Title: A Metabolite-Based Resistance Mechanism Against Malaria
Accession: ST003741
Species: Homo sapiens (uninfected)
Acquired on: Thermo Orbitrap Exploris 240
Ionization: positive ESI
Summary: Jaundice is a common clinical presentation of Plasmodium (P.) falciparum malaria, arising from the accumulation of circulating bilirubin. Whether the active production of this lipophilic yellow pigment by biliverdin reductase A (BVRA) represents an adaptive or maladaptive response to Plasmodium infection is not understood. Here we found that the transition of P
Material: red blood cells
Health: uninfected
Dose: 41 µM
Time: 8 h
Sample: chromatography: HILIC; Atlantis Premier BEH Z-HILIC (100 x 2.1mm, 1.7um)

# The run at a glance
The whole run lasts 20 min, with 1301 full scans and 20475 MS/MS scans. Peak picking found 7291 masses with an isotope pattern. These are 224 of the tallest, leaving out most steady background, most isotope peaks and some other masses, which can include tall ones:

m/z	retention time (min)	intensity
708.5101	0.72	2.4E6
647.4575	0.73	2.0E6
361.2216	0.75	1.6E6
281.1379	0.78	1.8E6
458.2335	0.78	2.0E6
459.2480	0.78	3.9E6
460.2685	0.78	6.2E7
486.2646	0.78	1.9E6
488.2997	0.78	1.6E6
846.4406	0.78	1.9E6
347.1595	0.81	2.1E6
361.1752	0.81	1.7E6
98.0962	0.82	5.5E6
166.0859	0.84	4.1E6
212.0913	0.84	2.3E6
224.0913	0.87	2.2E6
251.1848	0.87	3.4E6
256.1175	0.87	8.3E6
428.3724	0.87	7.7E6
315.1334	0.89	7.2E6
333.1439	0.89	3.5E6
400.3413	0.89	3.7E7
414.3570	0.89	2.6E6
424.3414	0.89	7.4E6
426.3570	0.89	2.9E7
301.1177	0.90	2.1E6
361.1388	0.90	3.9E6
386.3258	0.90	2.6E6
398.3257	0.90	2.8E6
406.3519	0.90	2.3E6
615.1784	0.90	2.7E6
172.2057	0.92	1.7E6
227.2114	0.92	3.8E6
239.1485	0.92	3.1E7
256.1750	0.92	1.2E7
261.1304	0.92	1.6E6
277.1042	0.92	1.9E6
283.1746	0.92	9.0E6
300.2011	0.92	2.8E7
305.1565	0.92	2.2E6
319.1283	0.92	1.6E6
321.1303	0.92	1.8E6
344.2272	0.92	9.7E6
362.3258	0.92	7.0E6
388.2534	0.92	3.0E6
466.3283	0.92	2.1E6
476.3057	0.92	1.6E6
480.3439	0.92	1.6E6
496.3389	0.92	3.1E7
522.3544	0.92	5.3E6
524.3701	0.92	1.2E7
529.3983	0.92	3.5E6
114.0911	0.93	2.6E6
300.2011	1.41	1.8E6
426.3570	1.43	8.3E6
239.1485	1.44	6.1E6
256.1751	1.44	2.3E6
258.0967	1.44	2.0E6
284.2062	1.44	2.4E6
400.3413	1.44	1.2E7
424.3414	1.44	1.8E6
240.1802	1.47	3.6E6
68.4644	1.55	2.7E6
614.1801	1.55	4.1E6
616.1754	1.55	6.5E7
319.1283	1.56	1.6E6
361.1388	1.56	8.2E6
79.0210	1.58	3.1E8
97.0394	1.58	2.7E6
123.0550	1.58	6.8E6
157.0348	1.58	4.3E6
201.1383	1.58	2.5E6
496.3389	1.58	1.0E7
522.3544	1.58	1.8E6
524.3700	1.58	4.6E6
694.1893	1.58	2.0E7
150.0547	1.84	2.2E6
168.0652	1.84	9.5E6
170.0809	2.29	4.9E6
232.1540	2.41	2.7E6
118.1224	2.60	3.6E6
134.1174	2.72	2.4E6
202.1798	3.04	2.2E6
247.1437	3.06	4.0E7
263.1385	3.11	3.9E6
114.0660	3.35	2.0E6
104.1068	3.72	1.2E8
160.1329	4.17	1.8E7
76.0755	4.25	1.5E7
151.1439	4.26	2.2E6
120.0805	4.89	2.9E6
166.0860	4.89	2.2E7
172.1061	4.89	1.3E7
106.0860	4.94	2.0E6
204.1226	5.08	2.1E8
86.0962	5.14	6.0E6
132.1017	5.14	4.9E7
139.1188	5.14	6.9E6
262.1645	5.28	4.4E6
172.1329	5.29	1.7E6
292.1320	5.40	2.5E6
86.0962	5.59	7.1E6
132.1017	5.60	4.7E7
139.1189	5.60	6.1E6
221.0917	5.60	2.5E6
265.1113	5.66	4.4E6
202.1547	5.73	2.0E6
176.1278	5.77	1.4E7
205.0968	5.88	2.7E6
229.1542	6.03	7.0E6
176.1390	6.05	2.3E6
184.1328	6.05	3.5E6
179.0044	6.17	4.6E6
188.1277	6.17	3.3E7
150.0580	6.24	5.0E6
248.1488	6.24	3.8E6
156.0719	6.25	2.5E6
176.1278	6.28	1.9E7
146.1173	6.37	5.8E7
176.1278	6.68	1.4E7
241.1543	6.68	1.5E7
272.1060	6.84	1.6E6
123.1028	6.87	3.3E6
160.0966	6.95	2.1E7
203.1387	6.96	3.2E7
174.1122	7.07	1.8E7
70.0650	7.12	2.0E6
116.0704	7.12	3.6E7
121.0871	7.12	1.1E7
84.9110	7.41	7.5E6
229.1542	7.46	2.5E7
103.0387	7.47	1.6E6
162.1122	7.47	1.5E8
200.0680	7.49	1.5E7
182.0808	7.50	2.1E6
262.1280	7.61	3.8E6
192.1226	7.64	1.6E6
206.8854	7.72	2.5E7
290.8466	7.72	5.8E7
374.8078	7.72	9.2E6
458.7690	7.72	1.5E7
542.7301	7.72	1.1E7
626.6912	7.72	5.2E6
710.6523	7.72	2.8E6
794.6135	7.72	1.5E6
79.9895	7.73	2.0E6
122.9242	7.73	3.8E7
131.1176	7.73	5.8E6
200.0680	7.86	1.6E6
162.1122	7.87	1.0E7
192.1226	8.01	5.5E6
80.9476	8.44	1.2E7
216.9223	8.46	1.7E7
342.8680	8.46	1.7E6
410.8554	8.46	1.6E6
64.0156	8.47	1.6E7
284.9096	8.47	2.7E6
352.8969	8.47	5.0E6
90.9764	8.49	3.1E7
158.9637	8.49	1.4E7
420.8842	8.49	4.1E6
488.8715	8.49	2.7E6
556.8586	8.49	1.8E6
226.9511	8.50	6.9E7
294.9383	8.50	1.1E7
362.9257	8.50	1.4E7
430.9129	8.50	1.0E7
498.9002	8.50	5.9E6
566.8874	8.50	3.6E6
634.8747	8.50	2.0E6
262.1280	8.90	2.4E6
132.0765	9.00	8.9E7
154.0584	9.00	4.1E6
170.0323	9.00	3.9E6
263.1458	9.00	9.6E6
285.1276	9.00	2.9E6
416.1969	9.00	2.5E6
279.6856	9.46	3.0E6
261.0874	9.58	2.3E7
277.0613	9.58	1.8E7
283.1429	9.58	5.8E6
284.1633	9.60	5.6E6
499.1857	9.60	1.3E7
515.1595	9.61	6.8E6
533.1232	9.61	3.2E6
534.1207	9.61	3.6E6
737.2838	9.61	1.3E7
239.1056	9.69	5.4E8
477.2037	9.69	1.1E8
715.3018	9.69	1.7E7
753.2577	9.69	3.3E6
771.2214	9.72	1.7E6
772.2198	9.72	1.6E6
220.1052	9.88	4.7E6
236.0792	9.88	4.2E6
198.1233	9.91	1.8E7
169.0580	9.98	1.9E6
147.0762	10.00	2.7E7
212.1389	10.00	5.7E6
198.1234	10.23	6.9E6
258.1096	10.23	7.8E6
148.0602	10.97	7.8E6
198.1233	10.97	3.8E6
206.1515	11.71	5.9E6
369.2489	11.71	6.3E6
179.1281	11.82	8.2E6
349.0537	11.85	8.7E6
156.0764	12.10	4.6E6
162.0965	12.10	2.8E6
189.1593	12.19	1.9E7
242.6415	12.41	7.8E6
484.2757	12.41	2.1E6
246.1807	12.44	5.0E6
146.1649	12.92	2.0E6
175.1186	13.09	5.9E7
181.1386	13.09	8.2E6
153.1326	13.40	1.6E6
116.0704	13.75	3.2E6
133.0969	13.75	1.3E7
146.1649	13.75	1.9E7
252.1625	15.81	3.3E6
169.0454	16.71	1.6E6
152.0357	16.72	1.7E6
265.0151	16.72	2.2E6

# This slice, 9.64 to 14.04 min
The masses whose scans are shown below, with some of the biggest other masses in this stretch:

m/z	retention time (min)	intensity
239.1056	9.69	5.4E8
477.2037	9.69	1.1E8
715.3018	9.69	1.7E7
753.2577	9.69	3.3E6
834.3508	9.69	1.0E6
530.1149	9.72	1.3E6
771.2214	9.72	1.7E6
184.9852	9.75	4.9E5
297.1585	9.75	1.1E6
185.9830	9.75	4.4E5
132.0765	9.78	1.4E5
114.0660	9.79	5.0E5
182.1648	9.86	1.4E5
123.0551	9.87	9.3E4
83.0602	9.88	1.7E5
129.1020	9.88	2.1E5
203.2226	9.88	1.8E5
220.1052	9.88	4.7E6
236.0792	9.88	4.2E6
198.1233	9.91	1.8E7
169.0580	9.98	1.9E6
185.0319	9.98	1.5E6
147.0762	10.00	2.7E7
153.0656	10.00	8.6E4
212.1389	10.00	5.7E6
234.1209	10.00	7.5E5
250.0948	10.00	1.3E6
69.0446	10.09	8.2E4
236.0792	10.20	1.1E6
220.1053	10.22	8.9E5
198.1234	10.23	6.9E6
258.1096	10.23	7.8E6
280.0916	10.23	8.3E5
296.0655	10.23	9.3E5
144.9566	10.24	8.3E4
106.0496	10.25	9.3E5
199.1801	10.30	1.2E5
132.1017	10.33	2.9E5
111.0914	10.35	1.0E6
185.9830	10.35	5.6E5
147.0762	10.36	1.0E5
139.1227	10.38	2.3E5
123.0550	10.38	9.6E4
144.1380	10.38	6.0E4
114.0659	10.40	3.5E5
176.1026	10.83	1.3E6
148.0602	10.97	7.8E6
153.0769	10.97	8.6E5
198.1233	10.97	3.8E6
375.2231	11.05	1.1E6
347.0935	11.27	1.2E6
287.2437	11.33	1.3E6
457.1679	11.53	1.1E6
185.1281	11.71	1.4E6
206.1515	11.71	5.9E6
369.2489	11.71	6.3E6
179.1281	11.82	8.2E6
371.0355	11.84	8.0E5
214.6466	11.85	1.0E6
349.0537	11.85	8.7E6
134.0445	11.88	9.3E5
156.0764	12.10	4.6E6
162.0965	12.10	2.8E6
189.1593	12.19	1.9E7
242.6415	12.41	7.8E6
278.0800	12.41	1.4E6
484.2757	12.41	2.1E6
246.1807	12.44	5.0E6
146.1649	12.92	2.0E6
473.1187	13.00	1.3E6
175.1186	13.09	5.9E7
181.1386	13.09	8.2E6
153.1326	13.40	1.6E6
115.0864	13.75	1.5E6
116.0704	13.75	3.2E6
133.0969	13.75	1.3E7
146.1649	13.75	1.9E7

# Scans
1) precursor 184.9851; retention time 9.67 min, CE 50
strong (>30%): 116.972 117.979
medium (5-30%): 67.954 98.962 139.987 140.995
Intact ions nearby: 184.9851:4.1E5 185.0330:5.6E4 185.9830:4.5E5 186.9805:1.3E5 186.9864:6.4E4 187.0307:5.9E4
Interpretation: Likely inorganic or metal-containing ion.

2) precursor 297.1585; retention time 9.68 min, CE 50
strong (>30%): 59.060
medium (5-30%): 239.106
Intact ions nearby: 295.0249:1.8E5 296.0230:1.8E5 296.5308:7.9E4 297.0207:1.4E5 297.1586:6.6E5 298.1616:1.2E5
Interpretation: Ion formula probably C18H21N2O2+. This scan alone may not settle the call.
Peaks:
59.060 C2H7N2+
239.106 C16H15O2+ (loss of C2H6N2)

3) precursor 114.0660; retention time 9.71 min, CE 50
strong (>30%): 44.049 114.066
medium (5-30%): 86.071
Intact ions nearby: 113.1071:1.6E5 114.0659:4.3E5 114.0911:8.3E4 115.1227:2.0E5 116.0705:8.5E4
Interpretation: [M+H]+ of C4H7N3O, probably Creatinine, CN1CC(=O)NC1=N. Likely class: Carboxylic acids and derivatives.
Peaks:
44.049 C2H6N+ (loss of C2H2N2O)
86.071 C3H8N3+ (loss of CO)
114.066 C4H8N3O+ precursor
Ranked candidates for C4H7N3O [M+H]+:
Creatinine, CN1CC(=O)NC1=N, p=0.86
something else, p=0.14

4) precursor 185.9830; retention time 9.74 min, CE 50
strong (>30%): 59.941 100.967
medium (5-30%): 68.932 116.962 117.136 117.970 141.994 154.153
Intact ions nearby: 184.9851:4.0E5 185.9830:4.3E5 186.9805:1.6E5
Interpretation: Likely inorganic or metal-containing ion.

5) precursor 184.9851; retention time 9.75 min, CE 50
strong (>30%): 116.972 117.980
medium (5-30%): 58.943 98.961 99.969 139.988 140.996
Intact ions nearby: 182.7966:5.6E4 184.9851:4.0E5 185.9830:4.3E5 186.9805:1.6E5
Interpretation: Likely inorganic or metal-containing ion.

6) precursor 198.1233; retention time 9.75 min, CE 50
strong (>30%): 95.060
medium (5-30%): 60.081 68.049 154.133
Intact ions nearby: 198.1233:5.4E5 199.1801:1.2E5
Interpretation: [M+H]+ of C9H15N3O2, probably Hercynine, C[N+](C)(C)C(Cc1cnc[nH]1)C(=O)[O-]. Likely class: Carboxylic acids and derivatives.
Peaks:
60.081 C3H10N+ protonated trimethylamine
68.049 C4H6N+ (loss of C5H10N2O2)
95.060 C5H7N2+ (loss of C4H9NO2)
154.133 C8H16N3+ (loss of CO2)
Ranked candidates for C9H15N3O2 [M+H]+:
Hercynine, C[N+](C)(C)C(Cc1cnc[nH]1)C(=O)[O-], p=0.71
something else, p=0.29

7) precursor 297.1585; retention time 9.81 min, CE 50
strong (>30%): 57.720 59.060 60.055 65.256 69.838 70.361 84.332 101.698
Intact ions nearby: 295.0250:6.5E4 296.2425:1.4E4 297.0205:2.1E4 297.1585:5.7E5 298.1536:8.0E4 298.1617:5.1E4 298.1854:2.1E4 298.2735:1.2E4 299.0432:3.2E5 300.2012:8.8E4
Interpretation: Ion formula probably C18H21N2O2+. This scan alone may not settle the call. Much of the strong signal is not assigned to this ion.

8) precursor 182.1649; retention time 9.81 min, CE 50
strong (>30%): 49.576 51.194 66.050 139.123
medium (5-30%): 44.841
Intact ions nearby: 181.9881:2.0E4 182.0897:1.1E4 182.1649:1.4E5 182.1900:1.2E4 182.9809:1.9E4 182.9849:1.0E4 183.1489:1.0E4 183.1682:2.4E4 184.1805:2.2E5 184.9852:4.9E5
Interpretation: Composition C10H20N3+; not identified further. This scan alone may not settle the call. Much of the strong signal is not assigned to this ion.

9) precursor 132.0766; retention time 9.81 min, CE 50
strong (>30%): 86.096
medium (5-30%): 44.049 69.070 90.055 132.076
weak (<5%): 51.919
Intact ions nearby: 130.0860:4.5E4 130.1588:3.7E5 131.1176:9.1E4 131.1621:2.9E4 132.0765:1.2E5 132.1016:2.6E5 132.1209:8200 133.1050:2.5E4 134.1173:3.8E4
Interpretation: Composition C4H10N3O2+; not identified further. Much of the strong signal is not assigned to this ion. The spectrum may be mixed.

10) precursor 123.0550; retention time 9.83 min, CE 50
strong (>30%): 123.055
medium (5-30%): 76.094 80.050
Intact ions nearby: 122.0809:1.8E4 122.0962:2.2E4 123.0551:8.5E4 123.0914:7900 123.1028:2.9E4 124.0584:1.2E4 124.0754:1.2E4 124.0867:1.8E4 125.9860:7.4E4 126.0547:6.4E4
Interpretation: Ion C6H7N2O+, likely [M+H]+ of C6H6N2O; structure open. This scan alone may not settle the call.
Peaks:
80.050 C5H6N+ (loss of HNCO)
123.055 C6H7N2O+ precursor
Ranked candidates for C6H6N2O [M+H]+:
Nicotinamide, NC(=O)c1cccnc1, p=0.39
4H-pyrrolo[1,2-e][1,2,5]oxadiazine, C1=NOc2cccn2C1, p=0.16
Isonicotinamide, NC(=O)c1ccncc1, p=0.08
something else, p=0.37

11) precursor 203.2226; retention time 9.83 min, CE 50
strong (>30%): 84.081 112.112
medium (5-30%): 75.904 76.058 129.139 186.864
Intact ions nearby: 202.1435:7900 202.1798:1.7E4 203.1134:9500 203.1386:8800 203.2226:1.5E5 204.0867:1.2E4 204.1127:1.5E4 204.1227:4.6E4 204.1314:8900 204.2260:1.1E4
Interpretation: [M+H]+ of C10H26N4, probably Spermine, NCCCNCCCCNCCCN. Much of the strong signal is not assigned to this ion.

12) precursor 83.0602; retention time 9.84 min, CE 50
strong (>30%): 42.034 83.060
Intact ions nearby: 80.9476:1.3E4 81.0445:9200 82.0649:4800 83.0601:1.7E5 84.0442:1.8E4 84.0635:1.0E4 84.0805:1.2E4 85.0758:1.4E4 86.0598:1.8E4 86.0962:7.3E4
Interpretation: Composition C4H7N2+; not identified further. This scan alone may not settle the call.
Peaks:
42.034 C2H4N+ (loss of C2H3N)
83.060 C4H7N2+ precursor

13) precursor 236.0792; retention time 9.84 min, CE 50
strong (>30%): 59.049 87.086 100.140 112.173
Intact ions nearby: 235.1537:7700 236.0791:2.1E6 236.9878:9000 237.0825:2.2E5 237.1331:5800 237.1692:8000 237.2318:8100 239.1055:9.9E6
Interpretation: Elutes with scan 6, and together they fit one molecule, C9H15N3O2, as [M+H]+ there and [M+K]+ here. So this ion is probably C9H15KN3O2+.

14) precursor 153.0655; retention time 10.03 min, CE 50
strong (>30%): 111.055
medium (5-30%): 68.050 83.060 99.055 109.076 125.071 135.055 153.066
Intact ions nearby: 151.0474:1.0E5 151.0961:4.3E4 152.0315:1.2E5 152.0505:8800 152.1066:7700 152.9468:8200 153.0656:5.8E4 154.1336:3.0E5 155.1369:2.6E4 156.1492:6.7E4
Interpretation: Composition C7H9N2O2+; not identified further.
Peaks:
68.050 C4H6N+ (loss of C3H3NO2)
83.060 C4H7N2+ (loss of C3H2O2)
99.055 C4H7N2O+ (loss of C3H2O)
109.076 C6H9N2+ (loss of CO2)
111.055 C5H7N2O+ (loss of C2H2O)
125.071 C6H9N2O+ (loss of CO)
135.055 C7H7N2O+ (loss of H2O)
153.066 C7H9N2O2+ precursor

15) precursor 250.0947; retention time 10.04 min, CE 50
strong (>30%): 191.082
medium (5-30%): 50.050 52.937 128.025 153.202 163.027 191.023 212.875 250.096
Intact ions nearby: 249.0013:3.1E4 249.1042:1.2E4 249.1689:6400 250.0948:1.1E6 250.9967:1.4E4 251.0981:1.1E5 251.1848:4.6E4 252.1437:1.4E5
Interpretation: Composition C10H17KN3O2+; not identified further. Another ion of the same compound would help confirm this.
Peaks:
163.027 C6H8KN2O+ (loss of C4H9NO)
250.096 C10H17KN3O2+ precursor

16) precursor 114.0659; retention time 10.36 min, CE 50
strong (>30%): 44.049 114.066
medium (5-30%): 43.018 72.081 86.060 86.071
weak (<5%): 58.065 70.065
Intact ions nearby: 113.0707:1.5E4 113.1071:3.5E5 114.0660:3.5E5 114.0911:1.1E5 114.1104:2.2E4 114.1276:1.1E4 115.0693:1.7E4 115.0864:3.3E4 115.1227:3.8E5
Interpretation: [M+H]+ of C4H7N3O, probably Creatinine, CN1CC(=O)NC1=N. Likely class: Carboxylic acids and derivatives.
Peaks:
43.018 C2H3O+ (loss of C2H5N3)
44.049 C2H6N+ (loss of C2H2N2O)
58.065 C3H8N+ (loss of CN2O)
86.071 C3H8N3+ (loss of CO)
114.066 C4H8N3O+ precursor
Ranked candidates for C4H7N3O [M+H]+:
Creatinine, CN1CC(=O)NC1=N, p=0.87
something else, p=0.13

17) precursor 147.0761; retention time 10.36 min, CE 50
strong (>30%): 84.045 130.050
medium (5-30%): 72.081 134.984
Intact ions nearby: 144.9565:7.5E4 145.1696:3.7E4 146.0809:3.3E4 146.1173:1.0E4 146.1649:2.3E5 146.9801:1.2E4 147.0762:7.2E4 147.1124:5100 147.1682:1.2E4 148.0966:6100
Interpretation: Ion C5H11N2O3+, likely [M+H]+ of C5H10N2O3; structure open. Likely class: Carboxylic acids and derivatives.
Peaks:
72.081 C4H10N+ (loss of CHNO3)
84.045 C4H6NO+ (loss of CH5NO2)
130.050 C5H8NO3+ (loss of NH3)
Ranked candidates for C5H10N2O3 [M+H]+:
Glutamine, NC(=O)CCC(N)C(=O)O, p=0.37
something else, p=0.63

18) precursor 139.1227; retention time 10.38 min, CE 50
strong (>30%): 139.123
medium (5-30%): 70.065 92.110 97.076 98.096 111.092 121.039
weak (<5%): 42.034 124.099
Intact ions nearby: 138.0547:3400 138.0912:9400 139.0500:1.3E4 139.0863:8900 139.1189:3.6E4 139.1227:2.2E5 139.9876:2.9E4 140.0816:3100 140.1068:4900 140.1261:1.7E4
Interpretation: Composition C8H15N2+; not identified further.
Peaks:
42.034 C2H4N+ (loss of C6H11N)
70.065 C4H8N+ (loss of C4H7N)
97.076 C5H9N2+ (loss of C3H6)
98.096 C6H12N+ (loss of C2H3N)
111.092 C6H11N2+ (loss of C2H4)
139.123 C8H15N2+ precursor

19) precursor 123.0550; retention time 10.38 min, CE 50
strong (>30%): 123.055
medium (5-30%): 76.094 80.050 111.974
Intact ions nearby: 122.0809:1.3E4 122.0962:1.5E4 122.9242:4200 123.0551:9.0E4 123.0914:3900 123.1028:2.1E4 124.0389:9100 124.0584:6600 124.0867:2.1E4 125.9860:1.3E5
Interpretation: Ion C6H7N2O+, likely [M+H]+ of C6H6N2O; structure open.

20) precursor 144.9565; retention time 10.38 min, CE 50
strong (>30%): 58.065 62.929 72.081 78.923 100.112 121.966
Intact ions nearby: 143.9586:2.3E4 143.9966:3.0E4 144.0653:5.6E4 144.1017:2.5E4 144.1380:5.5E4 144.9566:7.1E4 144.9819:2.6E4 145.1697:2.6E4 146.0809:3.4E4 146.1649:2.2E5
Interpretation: Likely inorganic or metal-containing ion. The spectrum may be mixed.

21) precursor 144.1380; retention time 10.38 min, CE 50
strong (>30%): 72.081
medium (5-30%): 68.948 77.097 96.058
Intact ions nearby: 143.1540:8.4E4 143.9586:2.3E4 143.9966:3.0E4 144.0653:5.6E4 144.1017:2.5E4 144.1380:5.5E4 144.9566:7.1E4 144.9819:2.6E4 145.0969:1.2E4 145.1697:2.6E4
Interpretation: Ion C8H18NO+, likely [M+H]+ of C8H17NO; structure open. The spectrum may be mixed.
Peaks:
72.081 C4H10N+ (loss of C4H8O)

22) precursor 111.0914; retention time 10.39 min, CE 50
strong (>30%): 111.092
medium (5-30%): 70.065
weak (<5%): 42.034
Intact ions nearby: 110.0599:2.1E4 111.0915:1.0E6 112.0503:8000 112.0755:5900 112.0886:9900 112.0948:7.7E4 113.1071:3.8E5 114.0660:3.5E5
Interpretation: Composition C6H11N2+; not identified further. This scan alone may not settle the call.
Peaks:
42.034 C2H4N+ (loss of C4H7N)
70.065 C4H8N+ (loss of C2H3N)
111.092 C6H11N2+ precursor

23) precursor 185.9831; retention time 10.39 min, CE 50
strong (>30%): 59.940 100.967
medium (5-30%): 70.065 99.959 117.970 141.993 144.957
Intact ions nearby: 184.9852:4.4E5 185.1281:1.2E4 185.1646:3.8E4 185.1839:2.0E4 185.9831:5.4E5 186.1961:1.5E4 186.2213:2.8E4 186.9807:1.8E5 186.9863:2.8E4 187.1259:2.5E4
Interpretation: Likely inorganic or metal-containing ion.

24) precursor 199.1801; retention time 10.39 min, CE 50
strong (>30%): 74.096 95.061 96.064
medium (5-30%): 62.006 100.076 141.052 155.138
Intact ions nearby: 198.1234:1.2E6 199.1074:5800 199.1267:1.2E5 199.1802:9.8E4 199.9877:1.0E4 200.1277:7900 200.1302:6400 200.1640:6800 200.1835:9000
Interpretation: Ion C11H23N2O+, likely [M+H]+ of C11H22N2O; structure open. Likely class: Organic carbonic acids and derivatives. The spectrum may be mixed.
Peaks:
74.096 C4H12N+ (loss of C7H11NO)
95.061 C5H7N2+
100.076 C5H10NO+ (loss of C6H13N)

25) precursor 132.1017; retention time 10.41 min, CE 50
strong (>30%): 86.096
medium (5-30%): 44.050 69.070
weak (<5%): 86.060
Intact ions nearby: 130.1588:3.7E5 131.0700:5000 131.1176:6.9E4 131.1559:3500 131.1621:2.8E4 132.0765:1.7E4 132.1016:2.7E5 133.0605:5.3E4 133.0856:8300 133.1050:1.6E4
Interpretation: [M+H]+ of C6H13NO2; probably Leucine, CC(C)CC(N)C(=O)O or a near isomer. Likely class: Carboxylic acids and derivatives.
Peaks:
44.050 C2H6N+ (loss of C4H8O2)
69.070 C5H9+ (loss of CH5NO2)
86.060 C4H8NO+ (loss of C2H6O)
86.096 C5H12N+ (loss of CH2O2)

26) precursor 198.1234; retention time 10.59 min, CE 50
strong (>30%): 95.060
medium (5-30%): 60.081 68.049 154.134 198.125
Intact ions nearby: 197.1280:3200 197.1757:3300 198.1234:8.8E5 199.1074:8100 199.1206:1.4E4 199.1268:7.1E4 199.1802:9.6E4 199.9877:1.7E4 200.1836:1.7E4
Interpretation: [M+H]+ of C9H15N3O2, probably Hercynine, C[N+](C)(C)C(Cc1cnc[nH]1)C(=O)[O-]. Likely class: Carboxylic acids and derivatives.
Peaks:
60.081 C3H10N+ protonated trimethylamine
68.049 C4H6N+ (loss of C5H10N2O2)
95.060 C5H7N2+ (loss of C4H9NO2)
154.134 C8H16N3+ (loss of CO2)
198.125 C9H16N3O2+ precursor
Ranked candidates for C9H15N3O2 [M+H]+:
Hercynine, C[N+](C)(C)C(Cc1cnc[nH]1)C(=O)[O-], p=0.71
something else, p=0.29

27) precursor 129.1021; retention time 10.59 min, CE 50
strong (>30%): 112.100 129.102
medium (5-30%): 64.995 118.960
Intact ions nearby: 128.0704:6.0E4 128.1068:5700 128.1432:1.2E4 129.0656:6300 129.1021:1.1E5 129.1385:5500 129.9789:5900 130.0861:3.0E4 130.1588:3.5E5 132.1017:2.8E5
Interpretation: Ion C6H13N2O+, likely [M+H]+ of C6H12N2O; structure open.

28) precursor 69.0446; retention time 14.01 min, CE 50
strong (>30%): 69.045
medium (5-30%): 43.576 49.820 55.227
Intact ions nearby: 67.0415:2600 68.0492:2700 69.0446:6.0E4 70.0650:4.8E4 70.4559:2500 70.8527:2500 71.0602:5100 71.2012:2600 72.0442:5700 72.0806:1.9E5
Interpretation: Composition C3H5N2+; not identified further. May be an in-source fragment.

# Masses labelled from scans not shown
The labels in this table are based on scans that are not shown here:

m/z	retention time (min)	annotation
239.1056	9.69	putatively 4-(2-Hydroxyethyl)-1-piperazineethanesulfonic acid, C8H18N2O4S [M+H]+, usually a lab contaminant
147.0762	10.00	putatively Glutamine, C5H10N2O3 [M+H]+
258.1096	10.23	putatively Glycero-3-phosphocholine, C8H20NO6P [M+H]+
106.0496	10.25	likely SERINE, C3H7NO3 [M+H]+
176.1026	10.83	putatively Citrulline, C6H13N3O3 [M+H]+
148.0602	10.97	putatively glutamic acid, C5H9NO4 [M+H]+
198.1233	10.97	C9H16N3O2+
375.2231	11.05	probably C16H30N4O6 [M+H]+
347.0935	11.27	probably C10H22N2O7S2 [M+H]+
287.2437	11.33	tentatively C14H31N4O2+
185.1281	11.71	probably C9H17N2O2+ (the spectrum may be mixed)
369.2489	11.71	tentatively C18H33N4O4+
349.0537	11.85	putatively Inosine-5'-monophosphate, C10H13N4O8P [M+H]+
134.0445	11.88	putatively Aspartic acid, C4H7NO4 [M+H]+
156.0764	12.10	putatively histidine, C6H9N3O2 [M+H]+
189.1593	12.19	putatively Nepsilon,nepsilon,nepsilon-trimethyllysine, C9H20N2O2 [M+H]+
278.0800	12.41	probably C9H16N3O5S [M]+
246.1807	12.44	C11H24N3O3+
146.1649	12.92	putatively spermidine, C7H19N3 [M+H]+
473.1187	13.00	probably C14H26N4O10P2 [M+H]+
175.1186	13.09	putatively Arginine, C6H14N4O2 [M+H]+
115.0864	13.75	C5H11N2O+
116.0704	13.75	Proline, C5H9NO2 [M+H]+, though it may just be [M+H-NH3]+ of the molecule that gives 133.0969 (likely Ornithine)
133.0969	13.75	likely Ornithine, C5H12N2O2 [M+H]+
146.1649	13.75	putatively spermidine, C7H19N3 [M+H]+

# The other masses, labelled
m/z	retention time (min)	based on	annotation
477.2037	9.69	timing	probably [2M+H]+ of the molecule that gives 239.1056 (C8H18N2O4S), usually a lab contaminant
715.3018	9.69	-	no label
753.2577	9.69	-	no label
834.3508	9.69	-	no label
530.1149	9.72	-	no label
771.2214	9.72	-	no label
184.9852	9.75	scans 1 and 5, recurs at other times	probably an inorganic or metal-containing ion (perhaps background, or a peak's tail)
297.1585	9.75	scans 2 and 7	tentatively C18H21N2O2+
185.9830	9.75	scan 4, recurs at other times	probably an inorganic or metal-containing ion (perhaps background, or a peak's tail)
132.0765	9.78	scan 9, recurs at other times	probably C4H10N3O2+ (the spectrum may be mixed) (perhaps background, or a peak's tail)
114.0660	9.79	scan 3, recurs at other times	likely Creatinine, C4H7N3O [M+H]+ (perhaps background, or a peak's tail)
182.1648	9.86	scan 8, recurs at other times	probably C10H20N3+ (the spectrum may be mixed) (perhaps background, or a peak's tail)
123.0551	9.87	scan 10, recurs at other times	probably C6H6N2O [M+H]+ (perhaps background, or a peak's tail)
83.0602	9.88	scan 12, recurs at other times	probably C4H7N2+ (perhaps background, or a peak's tail)
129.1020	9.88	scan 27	probably C6H12N2O [M+H]+
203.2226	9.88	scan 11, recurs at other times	likely Spermine, C10H26N4 [M+H]+ (the spectrum may be mixed) (perhaps background, or a peak's tail)
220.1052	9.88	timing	probably [M+Na]+ of the molecule that gives 198.1233 (likely Hercynine)
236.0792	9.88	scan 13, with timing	probably [M+K]+ of the molecule that gives 198.1233 (likely Hercynine)
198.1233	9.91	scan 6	likely Hercynine, C9H15N3O2 [M+H]+
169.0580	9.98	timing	probably [M+Na]+ of the molecule that gives 147.0762 (putatively Glutamine)
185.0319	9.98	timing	probably [M+K]+ of the molecule that gives 147.0762 (putatively Glutamine)
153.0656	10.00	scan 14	C7H9N2O2+
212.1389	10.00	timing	probably [M+H]+ of the molecule that gives 250.0948 (C10H17N3O2)
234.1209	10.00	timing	probably [M+Na]+ of the molecule that gives 250.0948 (C10H17N3O2)
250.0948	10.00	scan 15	probably C10H17KN3O2+, which with 212.1389 and 234.1209 fits [M+K]+ of C10H17N3O2
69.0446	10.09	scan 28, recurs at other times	probably C3H5N2+ (perhaps background, or a peak's tail)
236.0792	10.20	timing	probably [M+K]+ of the molecule that gives 198.1234 (likely Hercynine)
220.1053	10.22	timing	probably [M+Na]+ of the molecule that gives 198.1234 (likely Hercynine)
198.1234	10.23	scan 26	likely Hercynine, C9H15N3O2 [M+H]+
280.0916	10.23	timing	probably [M+Na]+ of the molecule that gives 258.1096 (putatively Glycero-3-phosphocholine)
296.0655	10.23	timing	probably [M+K]+ of the molecule that gives 258.1096 (putatively Glycero-3-phosphocholine)
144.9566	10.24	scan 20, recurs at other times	probably an inorganic or metal-containing ion (perhaps background, or a peak's tail)
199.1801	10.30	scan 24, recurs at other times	probably C11H22N2O [M+H]+ (the spectrum may be mixed) (perhaps background, or a peak's tail)
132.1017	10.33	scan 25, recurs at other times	likely Leucine or an isomer, C6H13NO2 [M+H]+ (perhaps background, or a peak's tail)
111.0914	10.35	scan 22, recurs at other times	probably C6H11N2+ (perhaps background, or a peak's tail)
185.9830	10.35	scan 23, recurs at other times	probably an inorganic or metal-containing ion (perhaps background, or a peak's tail)
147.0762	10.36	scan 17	probably C5H10N2O3 [M+H]+
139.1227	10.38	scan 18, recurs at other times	C8H15N2+ (perhaps background, or a peak's tail)
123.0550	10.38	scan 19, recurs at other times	probably C6H6N2O [M+H]+ (perhaps background, or a peak's tail)
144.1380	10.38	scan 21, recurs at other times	probably C8H17NO [M+H]+ (the spectrum may be mixed) (perhaps background, or a peak's tail)
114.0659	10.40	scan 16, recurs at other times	likely Creatinine, C4H7N3O [M+H]+ (perhaps background, or a peak's tail)
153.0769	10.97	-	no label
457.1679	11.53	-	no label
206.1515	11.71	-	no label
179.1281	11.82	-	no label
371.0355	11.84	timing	probably [M+Na]+ of the molecule that gives 349.0537 (putatively Inosine-5'-monophosphate)
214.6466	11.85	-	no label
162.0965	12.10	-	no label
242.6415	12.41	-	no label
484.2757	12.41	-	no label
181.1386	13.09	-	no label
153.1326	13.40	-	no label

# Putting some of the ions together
- At 9.69 min, 2 masses probably come from one molecule, putatively 4-(2-Hydroxyethyl)-1-piperazineethanesulfonic acid (C8H18N2O4S), usually a lab contaminant: 239.1056 [M+H]+ and 477.2037 [2M+H]+.
- At 9.91 min, 3 masses probably come from one molecule, likely Hercynine (C9H15N3O2): 198.1233 [M+H]+, 220.1052 [M+Na]+ and 236.0792 [M+K]+.
- At 10.00 min, 3 masses probably come from one molecule, putatively Glutamine (C5H10N2O3): 147.0762 [M+H]+, 169.0580 [M+Na]+ and 185.0319 [M+K]+.
- At 10.00 min, 3 masses probably come from one molecule, C10H17N3O2: 250.0948 [M+K]+, 212.1389 [M+H]+ and 234.1209 [M+Na]+.
- At 10.23 min, 3 masses probably come from one molecule, likely Hercynine (C9H15N3O2): 198.1234 [M+H]+, 220.1053 [M+Na]+ and 236.0792 [M+K]+.
- At 10.23 min, 3 masses probably come from one molecule, putatively Glycero-3-phosphocholine (C8H20NO6P): 258.1096 [M+H]+, 280.0916 [M+Na]+ and 296.0655 [M+K]+.
- At 11.85 min, 2 masses probably come from one molecule, putatively Inosine-5'-monophosphate (C10H13N4O8P): 349.0537 [M+H]+ and 371.0355 [M+Na]+.